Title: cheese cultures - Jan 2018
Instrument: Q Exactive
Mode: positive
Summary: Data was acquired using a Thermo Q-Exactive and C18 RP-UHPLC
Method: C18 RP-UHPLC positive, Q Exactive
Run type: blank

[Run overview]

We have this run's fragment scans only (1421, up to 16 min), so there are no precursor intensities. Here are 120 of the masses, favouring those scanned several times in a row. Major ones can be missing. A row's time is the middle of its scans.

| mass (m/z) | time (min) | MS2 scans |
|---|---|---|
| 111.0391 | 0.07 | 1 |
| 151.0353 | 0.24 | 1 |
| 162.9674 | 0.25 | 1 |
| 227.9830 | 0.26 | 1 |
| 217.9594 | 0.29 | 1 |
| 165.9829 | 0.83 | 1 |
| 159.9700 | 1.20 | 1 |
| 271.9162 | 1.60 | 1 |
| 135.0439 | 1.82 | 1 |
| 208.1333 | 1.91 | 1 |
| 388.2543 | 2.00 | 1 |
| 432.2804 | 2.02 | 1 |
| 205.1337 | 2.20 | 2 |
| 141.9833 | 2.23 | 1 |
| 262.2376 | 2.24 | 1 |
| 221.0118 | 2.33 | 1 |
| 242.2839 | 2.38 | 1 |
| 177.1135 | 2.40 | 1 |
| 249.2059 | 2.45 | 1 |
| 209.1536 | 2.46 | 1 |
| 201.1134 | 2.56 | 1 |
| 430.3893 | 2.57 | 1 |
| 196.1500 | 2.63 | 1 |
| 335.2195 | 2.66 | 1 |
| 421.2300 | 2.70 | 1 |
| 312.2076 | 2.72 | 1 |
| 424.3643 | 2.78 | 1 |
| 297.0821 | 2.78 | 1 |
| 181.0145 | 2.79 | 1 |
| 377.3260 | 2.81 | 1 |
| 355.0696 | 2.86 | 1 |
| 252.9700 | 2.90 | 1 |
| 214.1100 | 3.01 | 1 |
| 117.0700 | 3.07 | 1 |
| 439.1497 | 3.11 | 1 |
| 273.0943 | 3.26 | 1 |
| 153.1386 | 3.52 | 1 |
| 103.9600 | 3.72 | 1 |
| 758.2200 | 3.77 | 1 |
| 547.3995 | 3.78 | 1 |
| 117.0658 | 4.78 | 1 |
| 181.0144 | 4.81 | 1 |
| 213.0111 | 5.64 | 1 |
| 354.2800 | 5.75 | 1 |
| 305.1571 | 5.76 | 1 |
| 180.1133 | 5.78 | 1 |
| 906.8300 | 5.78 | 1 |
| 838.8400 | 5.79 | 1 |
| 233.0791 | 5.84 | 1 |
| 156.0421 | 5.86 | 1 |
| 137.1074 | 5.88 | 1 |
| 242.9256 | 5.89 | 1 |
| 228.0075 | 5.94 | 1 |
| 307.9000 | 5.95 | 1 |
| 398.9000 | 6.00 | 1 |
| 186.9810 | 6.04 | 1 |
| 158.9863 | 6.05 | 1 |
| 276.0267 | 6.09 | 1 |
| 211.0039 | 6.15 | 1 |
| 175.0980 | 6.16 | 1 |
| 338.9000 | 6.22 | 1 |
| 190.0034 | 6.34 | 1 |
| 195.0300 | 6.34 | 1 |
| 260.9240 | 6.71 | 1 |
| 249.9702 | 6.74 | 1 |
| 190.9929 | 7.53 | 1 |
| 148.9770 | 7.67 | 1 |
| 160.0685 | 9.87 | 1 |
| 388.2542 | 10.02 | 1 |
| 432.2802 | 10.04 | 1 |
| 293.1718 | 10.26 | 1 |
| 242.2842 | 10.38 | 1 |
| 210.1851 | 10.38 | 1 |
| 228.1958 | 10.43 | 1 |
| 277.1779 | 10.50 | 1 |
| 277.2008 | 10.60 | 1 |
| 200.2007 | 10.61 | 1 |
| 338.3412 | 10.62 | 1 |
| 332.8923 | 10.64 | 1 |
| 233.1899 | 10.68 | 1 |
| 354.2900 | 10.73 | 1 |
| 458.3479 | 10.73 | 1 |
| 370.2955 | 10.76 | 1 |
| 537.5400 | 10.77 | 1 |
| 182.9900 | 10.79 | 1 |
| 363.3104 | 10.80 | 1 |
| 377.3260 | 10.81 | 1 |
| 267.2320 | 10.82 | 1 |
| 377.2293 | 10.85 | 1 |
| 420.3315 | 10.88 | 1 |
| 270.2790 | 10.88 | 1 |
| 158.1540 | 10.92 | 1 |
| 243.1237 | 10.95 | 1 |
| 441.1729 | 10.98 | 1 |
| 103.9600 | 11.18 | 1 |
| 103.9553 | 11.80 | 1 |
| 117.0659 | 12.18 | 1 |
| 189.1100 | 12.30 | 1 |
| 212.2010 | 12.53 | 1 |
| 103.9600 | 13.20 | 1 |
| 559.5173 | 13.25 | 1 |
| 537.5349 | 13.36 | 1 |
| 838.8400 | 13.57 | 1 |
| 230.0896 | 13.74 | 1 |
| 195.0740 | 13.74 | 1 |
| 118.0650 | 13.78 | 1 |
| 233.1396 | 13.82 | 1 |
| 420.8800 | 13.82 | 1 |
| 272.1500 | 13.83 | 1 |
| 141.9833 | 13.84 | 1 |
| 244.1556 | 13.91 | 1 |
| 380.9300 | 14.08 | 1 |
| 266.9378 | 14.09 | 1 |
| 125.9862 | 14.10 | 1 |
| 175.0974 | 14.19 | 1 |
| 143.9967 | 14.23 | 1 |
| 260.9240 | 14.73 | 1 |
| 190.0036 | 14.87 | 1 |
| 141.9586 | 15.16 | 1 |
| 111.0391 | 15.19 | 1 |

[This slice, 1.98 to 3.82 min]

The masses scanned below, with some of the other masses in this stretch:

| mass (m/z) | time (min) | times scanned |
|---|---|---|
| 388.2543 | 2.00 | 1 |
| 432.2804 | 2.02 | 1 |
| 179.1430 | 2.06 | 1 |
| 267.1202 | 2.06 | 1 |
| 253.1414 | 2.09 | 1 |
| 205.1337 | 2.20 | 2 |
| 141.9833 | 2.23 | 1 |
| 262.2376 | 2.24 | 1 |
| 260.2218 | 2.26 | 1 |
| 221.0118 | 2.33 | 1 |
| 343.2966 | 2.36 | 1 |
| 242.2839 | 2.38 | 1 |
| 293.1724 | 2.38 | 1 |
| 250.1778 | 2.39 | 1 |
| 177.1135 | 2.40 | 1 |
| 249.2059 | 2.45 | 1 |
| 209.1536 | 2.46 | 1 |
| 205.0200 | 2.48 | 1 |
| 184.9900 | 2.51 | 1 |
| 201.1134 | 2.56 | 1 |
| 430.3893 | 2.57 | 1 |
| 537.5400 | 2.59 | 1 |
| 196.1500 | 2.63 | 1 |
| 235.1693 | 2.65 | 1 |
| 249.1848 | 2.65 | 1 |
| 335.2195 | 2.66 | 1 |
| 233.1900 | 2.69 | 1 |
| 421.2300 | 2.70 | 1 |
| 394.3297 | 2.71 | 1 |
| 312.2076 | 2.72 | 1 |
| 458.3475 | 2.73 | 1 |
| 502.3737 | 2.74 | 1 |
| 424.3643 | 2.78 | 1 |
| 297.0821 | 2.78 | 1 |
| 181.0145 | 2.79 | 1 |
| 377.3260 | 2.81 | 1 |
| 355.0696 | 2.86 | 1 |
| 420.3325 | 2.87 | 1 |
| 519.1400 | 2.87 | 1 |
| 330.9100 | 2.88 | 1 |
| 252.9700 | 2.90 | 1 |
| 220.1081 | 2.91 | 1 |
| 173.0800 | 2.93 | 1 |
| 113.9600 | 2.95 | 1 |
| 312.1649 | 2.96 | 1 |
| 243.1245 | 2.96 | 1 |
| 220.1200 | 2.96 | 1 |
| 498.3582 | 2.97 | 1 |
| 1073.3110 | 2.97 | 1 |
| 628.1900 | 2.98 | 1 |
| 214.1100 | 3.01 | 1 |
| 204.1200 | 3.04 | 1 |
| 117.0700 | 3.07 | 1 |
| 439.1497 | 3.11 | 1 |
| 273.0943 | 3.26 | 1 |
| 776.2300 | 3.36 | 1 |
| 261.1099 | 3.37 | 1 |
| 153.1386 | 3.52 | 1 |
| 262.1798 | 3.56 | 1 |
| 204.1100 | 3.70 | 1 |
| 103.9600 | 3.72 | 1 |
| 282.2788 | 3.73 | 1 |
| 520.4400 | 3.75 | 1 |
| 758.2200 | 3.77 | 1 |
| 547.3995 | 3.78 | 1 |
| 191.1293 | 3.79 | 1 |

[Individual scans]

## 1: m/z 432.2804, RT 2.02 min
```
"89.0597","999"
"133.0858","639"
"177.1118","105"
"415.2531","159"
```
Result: [M+NH4]+ of C18H38O10: Nonaethylene glycol, OCCOCCOCCOCCOCCOCCOCCOCCOCCO, or an isomer much like it. (p = 0.94). Class: Organooxygen compounds.
Peak formulas, by exact mass:
- 89.0597 C4H9O2+
- 133.0858 C6H13O3+
- 177.1118 C8H17O4+
- 415.2531 C18H39O10+
Possible structures for C18H38O10 [M+NH4]+ (probability):
- Nonaethylene glycol, OCCOCCOCCOCCOCCOCCOCCOCCOCCO, p=44%
- other, p=56%

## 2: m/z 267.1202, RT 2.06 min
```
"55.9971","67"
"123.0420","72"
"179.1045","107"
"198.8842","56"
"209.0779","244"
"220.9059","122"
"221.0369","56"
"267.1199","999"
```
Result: C12H20NaO5+; most likely C12H20O5 as [M+Na]+. No structure assigned. (p = 0.93).
Peak formulas, by exact mass:
- 123.0420 C5H8NaO2+
- 179.1045 C9H16NaO2+
- 209.0779 C9H14NaO4+
- 267.1199 C12H20NaO5+ (precursor)

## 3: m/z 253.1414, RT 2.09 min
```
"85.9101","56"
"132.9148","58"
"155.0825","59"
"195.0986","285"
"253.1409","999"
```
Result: Composition C12H22NaO4+; not identified further. (p = 0.96).
Peak formulas, by exact mass:
- 195.0986 C9H16NaO3+
- 253.1409 C12H22NaO4+ (precursor)

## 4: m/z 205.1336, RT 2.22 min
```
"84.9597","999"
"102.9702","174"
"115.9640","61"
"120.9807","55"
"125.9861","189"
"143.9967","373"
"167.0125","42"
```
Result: Best ion formula, uncertain: C12H17N2O+. Some main peaks are unassigned, so the spectrum may be mixed.

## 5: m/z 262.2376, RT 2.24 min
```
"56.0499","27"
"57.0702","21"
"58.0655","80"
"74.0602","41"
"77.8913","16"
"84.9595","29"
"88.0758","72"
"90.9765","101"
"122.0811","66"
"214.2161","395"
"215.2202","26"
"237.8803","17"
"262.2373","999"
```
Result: Composition C14H32NO3+; not identified further. (p = 0.94).
Peak formulas, by exact mass:
- 56.0499 C3H6N+
- 57.0702 C4H9+
- 58.0655 C3H8N+
- 74.0602 C3H8NO+
- 88.0758 C4H10NO+
- 122.0811 C4H12NO3+
- 214.2161 C13H28NO+
- 262.2373 C14H32NO3+ (precursor)
Possible structures for C14H32NO3 [M]+ (probability):
- CCCCCCCCCC[N+](O)(CCO)CCO (in silico), p=15%
- other, p=85%

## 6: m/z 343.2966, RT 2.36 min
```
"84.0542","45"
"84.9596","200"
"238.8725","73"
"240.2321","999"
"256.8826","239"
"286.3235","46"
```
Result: Best ion formula, uncertain: C19H39N2O3+. A better scan would help confirm this. (p = 0.72).
Peak formulas, by exact mass:
- 240.2321 C15H30NO+

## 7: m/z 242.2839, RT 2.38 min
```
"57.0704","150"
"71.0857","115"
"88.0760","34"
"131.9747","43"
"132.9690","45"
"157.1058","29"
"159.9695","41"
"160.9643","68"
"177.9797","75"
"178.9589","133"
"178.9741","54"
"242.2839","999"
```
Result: Composition C16H36N+; not identified further.

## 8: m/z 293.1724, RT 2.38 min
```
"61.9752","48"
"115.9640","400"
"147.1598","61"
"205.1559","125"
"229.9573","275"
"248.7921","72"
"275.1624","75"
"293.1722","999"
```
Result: Losses from the precursor: H2O to 275.1624. No formula scored well. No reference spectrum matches.

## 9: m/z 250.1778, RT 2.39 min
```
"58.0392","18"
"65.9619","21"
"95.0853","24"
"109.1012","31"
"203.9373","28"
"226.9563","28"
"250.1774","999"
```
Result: Composition C13H25NNaO2+; not identified further. Another ion of the same compound would help confirm this.

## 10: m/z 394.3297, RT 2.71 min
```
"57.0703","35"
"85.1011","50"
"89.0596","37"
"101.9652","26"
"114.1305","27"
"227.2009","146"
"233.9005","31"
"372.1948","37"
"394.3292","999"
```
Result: No formula scored well. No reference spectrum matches.

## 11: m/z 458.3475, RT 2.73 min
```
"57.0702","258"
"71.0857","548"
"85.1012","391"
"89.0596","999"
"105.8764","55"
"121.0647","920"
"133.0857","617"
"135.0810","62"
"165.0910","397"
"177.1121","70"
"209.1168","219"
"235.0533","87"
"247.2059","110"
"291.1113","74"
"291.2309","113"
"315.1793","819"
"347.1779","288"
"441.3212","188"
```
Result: Composition C25H48NO6+; not identified further. (p = 1.00). Class: Benzene and substituted derivatives.
Peak formulas, by exact mass:
- 57.0702 C4H9+
- 71.0857 C5H11+
- 85.1012 C6H13+
- 121.0647 C8H9O+
- 135.0810 C9H11O+
- 165.0910 C10H13O2+
- 209.1168 C12H17O3+
- 247.2059 C17H27O+
- 315.1793 C16H27O6+
- 441.3212 C25H45O6+

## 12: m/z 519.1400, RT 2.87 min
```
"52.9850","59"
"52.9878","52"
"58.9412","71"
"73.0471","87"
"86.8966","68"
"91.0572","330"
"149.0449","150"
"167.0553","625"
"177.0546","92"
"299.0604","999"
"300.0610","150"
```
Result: Reads as siloxane background ion. (p = 0.95)

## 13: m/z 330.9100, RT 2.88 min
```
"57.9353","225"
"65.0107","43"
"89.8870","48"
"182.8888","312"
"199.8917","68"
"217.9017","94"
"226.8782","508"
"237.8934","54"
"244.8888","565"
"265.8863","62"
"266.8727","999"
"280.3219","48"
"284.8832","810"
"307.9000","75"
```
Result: Reads as inorganic or metal-containing ion. (p = 0.80)

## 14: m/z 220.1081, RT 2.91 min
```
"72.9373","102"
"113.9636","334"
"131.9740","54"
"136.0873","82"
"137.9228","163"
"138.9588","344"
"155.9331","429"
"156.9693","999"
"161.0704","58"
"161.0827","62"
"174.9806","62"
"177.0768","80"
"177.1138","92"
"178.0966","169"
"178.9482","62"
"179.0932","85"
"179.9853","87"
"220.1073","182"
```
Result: Losses from the precursor: C2H2O to 178.0966. No formula scored well. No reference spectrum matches.

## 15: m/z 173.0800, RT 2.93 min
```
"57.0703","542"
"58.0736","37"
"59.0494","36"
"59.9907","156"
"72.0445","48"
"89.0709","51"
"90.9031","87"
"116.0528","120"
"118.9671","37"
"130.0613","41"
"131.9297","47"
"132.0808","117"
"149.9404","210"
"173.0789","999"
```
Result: No formula scored well. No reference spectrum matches.

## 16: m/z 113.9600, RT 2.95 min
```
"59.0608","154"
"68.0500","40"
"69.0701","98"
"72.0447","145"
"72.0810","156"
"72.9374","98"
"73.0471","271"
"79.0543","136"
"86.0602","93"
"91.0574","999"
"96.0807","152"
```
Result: No formula scored well. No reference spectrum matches.

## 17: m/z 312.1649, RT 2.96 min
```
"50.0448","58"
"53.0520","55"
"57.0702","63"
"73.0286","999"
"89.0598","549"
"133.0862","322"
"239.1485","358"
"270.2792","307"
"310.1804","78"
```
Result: C12H26NO8+; most likely C12H22O8 as [M+NH4]+. No structure assigned. A better scan would help confirm this. (p = 0.73).
Peak formulas, by exact mass:
- 57.0702 C4H9+
- 73.0286 C3H5O2+
- 89.0598 C4H9O2+
- 133.0862 C6H13O3+
- 239.1485 C10H23O6+
Possible structures for C12H22O8 [M+NH4]+ (probability):
- O=COCCOCCOCCOCCOCCOC=O (in silico), p=12%
- O=C(O)CCOCCOCCOCCOCCC(=O)O, p=4%
- other, p=84%

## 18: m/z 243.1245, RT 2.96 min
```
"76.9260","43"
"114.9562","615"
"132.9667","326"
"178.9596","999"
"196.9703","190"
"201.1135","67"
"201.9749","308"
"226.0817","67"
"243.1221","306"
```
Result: Reads as inorganic or metal-containing ion. (p = 0.80)

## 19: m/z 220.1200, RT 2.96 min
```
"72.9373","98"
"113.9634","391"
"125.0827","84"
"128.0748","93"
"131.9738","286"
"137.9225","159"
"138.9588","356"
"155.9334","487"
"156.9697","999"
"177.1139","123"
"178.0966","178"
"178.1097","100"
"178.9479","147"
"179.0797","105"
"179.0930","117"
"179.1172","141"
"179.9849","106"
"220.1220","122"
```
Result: Losses from the precursor: C2H2O to 178.1097, HNCO to 177.1139. No formula scored well. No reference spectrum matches.

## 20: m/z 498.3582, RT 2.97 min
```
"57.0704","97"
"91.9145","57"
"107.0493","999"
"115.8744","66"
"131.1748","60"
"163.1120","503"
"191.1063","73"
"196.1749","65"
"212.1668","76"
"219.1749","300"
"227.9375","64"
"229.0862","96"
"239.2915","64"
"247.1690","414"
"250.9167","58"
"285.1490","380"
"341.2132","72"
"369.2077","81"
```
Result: C31H48NO4+; most likely C31H44O4 as [M+NH4]+. No structure assigned. (p = 0.87).
Peak formulas, by exact mass:
- 57.0704 C4H9+
- 107.0493 C7H7O+
- 163.1120 C11H15O+
- 191.1063 C12H15O2+
- 219.1749 C15H23O+
- 229.0862 C14H13O3+
- 247.1690 C16H23O2+
- 285.1490 C18H21O3+

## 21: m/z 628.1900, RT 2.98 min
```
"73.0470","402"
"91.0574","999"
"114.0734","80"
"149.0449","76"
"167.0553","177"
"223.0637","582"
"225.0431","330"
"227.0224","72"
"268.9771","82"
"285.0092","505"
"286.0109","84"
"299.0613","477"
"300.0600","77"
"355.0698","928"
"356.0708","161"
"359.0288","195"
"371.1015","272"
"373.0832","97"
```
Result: Reads as siloxane background ion. (p = 0.95)

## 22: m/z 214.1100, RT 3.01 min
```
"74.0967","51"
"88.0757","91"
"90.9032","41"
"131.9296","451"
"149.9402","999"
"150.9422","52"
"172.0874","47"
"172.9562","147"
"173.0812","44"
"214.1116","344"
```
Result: No formula scored well. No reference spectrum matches.

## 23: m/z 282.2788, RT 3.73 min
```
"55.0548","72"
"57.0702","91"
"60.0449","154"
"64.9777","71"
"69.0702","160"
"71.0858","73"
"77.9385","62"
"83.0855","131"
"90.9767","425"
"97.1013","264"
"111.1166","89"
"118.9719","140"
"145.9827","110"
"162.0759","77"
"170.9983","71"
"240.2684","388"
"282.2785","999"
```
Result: Composition C18H36NO+; not identified further. (p = 1.00).
Peak formulas, by exact mass:
- 55.0548 C4H7+
- 57.0702 C4H9+
- 60.0449 C2H6NO+
- 69.0702 C5H9+
- 71.0858 C5H11+
- 83.0855 C6H11+
- 97.1013 C7H13+
- 111.1166 C8H15+
- 240.2684 C16H34N+
- 282.2785 C18H36NO+ (precursor)
Possible structures (probability):
- CCCCCCC=CCCCCCCCCNC(C)=O as [M+H]+ (in silico), p=13%
- N-[(2S,3R)-3-hydroxyhexadecan-2-yl]acetamide, CCCCCCCCCCCCCC(O)C(C)NC(C)=O as [M+H-H2O]+, p=8%
- other, p=79%

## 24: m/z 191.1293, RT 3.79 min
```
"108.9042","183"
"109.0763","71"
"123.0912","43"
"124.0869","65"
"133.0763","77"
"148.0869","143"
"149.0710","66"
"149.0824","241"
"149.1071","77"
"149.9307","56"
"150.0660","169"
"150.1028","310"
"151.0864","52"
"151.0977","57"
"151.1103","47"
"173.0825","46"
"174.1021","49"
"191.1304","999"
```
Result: Composition C10H15N4+; not identified further. Another ion of the same compound would help confirm this. (p = 0.98).
Peak formulas, by exact mass:
- 109.0763 C6H9N2+
- 123.0912 C7H11N2+
- 124.0869 C6H10N3+
- 133.0763 C8H9N2+
- 148.0869 C8H10N3+
- 149.0824 C7H9N4+
- 149.1071 C9H13N2+
- 150.1028 C8H12N3+
- 151.0977 C7H11N4+
- 151.1103 C8H13N3+•
- 174.1021 C10H12N3+
- 191.1304 C10H15N4+ (precursor)

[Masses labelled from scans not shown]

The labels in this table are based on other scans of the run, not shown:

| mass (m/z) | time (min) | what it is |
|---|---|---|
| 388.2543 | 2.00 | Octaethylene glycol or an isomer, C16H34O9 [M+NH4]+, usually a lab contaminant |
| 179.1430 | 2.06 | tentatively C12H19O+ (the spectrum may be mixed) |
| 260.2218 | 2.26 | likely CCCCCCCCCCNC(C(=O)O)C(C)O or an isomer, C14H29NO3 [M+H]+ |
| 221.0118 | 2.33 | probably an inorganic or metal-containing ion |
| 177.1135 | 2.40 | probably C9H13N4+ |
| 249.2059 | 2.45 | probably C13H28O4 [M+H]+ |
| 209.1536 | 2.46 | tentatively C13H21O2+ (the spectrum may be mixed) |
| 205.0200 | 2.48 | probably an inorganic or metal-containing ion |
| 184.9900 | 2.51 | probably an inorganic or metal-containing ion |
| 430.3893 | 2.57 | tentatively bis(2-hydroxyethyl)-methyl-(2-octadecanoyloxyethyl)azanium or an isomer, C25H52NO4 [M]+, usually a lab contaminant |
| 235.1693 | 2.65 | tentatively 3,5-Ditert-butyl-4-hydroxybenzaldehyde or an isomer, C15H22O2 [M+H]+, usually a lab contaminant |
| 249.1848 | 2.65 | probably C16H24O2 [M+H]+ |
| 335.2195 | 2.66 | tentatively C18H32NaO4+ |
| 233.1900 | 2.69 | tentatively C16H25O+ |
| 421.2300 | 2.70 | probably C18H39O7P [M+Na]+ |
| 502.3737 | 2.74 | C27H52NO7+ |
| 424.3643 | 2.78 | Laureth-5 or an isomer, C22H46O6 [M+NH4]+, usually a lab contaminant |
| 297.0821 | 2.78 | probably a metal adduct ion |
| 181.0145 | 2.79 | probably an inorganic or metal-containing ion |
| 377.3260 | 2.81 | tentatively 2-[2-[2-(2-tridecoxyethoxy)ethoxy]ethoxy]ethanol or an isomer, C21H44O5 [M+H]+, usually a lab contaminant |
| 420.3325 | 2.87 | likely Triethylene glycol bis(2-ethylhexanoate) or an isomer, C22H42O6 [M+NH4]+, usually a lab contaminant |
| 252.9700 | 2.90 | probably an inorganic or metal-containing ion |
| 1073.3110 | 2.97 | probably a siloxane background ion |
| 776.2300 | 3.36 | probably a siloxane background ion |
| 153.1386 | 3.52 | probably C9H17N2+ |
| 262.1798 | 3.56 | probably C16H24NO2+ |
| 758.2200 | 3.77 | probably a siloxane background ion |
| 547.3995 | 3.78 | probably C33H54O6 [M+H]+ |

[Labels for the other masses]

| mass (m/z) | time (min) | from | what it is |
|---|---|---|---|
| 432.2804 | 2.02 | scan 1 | Nonaethylene glycol or an isomer, C18H38O10 [M+NH4]+, usually a lab contaminant |
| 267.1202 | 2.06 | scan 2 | probably C12H20O5 [M+Na]+ |
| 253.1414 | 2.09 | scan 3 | C12H22NaO4+ |
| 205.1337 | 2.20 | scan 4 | tentatively C12H17N2O+ (the spectrum may be mixed) |
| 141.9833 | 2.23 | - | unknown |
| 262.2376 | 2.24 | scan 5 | C14H32NO3+ |
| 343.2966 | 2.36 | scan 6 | tentatively C19H39N2O3+ |
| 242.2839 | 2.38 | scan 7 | probably C16H36N+ |
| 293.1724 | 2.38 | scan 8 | unknown |
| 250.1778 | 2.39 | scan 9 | probably C13H25NNaO2+ |
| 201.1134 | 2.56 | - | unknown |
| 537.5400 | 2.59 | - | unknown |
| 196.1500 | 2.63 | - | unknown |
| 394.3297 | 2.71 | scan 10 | unknown |
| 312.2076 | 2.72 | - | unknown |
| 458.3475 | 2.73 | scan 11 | C25H48NO6+ |
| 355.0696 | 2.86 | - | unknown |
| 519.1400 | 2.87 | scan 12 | probably a siloxane background ion |
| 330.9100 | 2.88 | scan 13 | probably an inorganic or metal-containing ion |
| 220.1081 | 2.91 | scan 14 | unknown |
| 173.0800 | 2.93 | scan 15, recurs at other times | unknown (perhaps background, or a peak's tail) |
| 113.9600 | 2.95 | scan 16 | unknown |
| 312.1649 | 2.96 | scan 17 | probably C12H22O8 [M+NH4]+ |
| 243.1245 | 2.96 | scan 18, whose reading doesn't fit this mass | unknown |
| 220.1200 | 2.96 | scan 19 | unknown |
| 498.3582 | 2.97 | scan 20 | probably C31H44O4 [M+NH4]+ |
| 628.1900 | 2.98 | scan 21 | probably a siloxane background ion |
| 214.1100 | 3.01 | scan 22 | unknown |
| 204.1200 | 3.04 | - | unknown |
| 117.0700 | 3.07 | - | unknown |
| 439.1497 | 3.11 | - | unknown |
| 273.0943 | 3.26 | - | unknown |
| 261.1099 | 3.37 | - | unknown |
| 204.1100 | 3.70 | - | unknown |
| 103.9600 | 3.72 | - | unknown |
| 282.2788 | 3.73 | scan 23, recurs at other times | C18H36NO+ (perhaps background, or a peak's tail) |
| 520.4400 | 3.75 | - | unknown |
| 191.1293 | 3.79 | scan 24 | probably C10H15N4+ |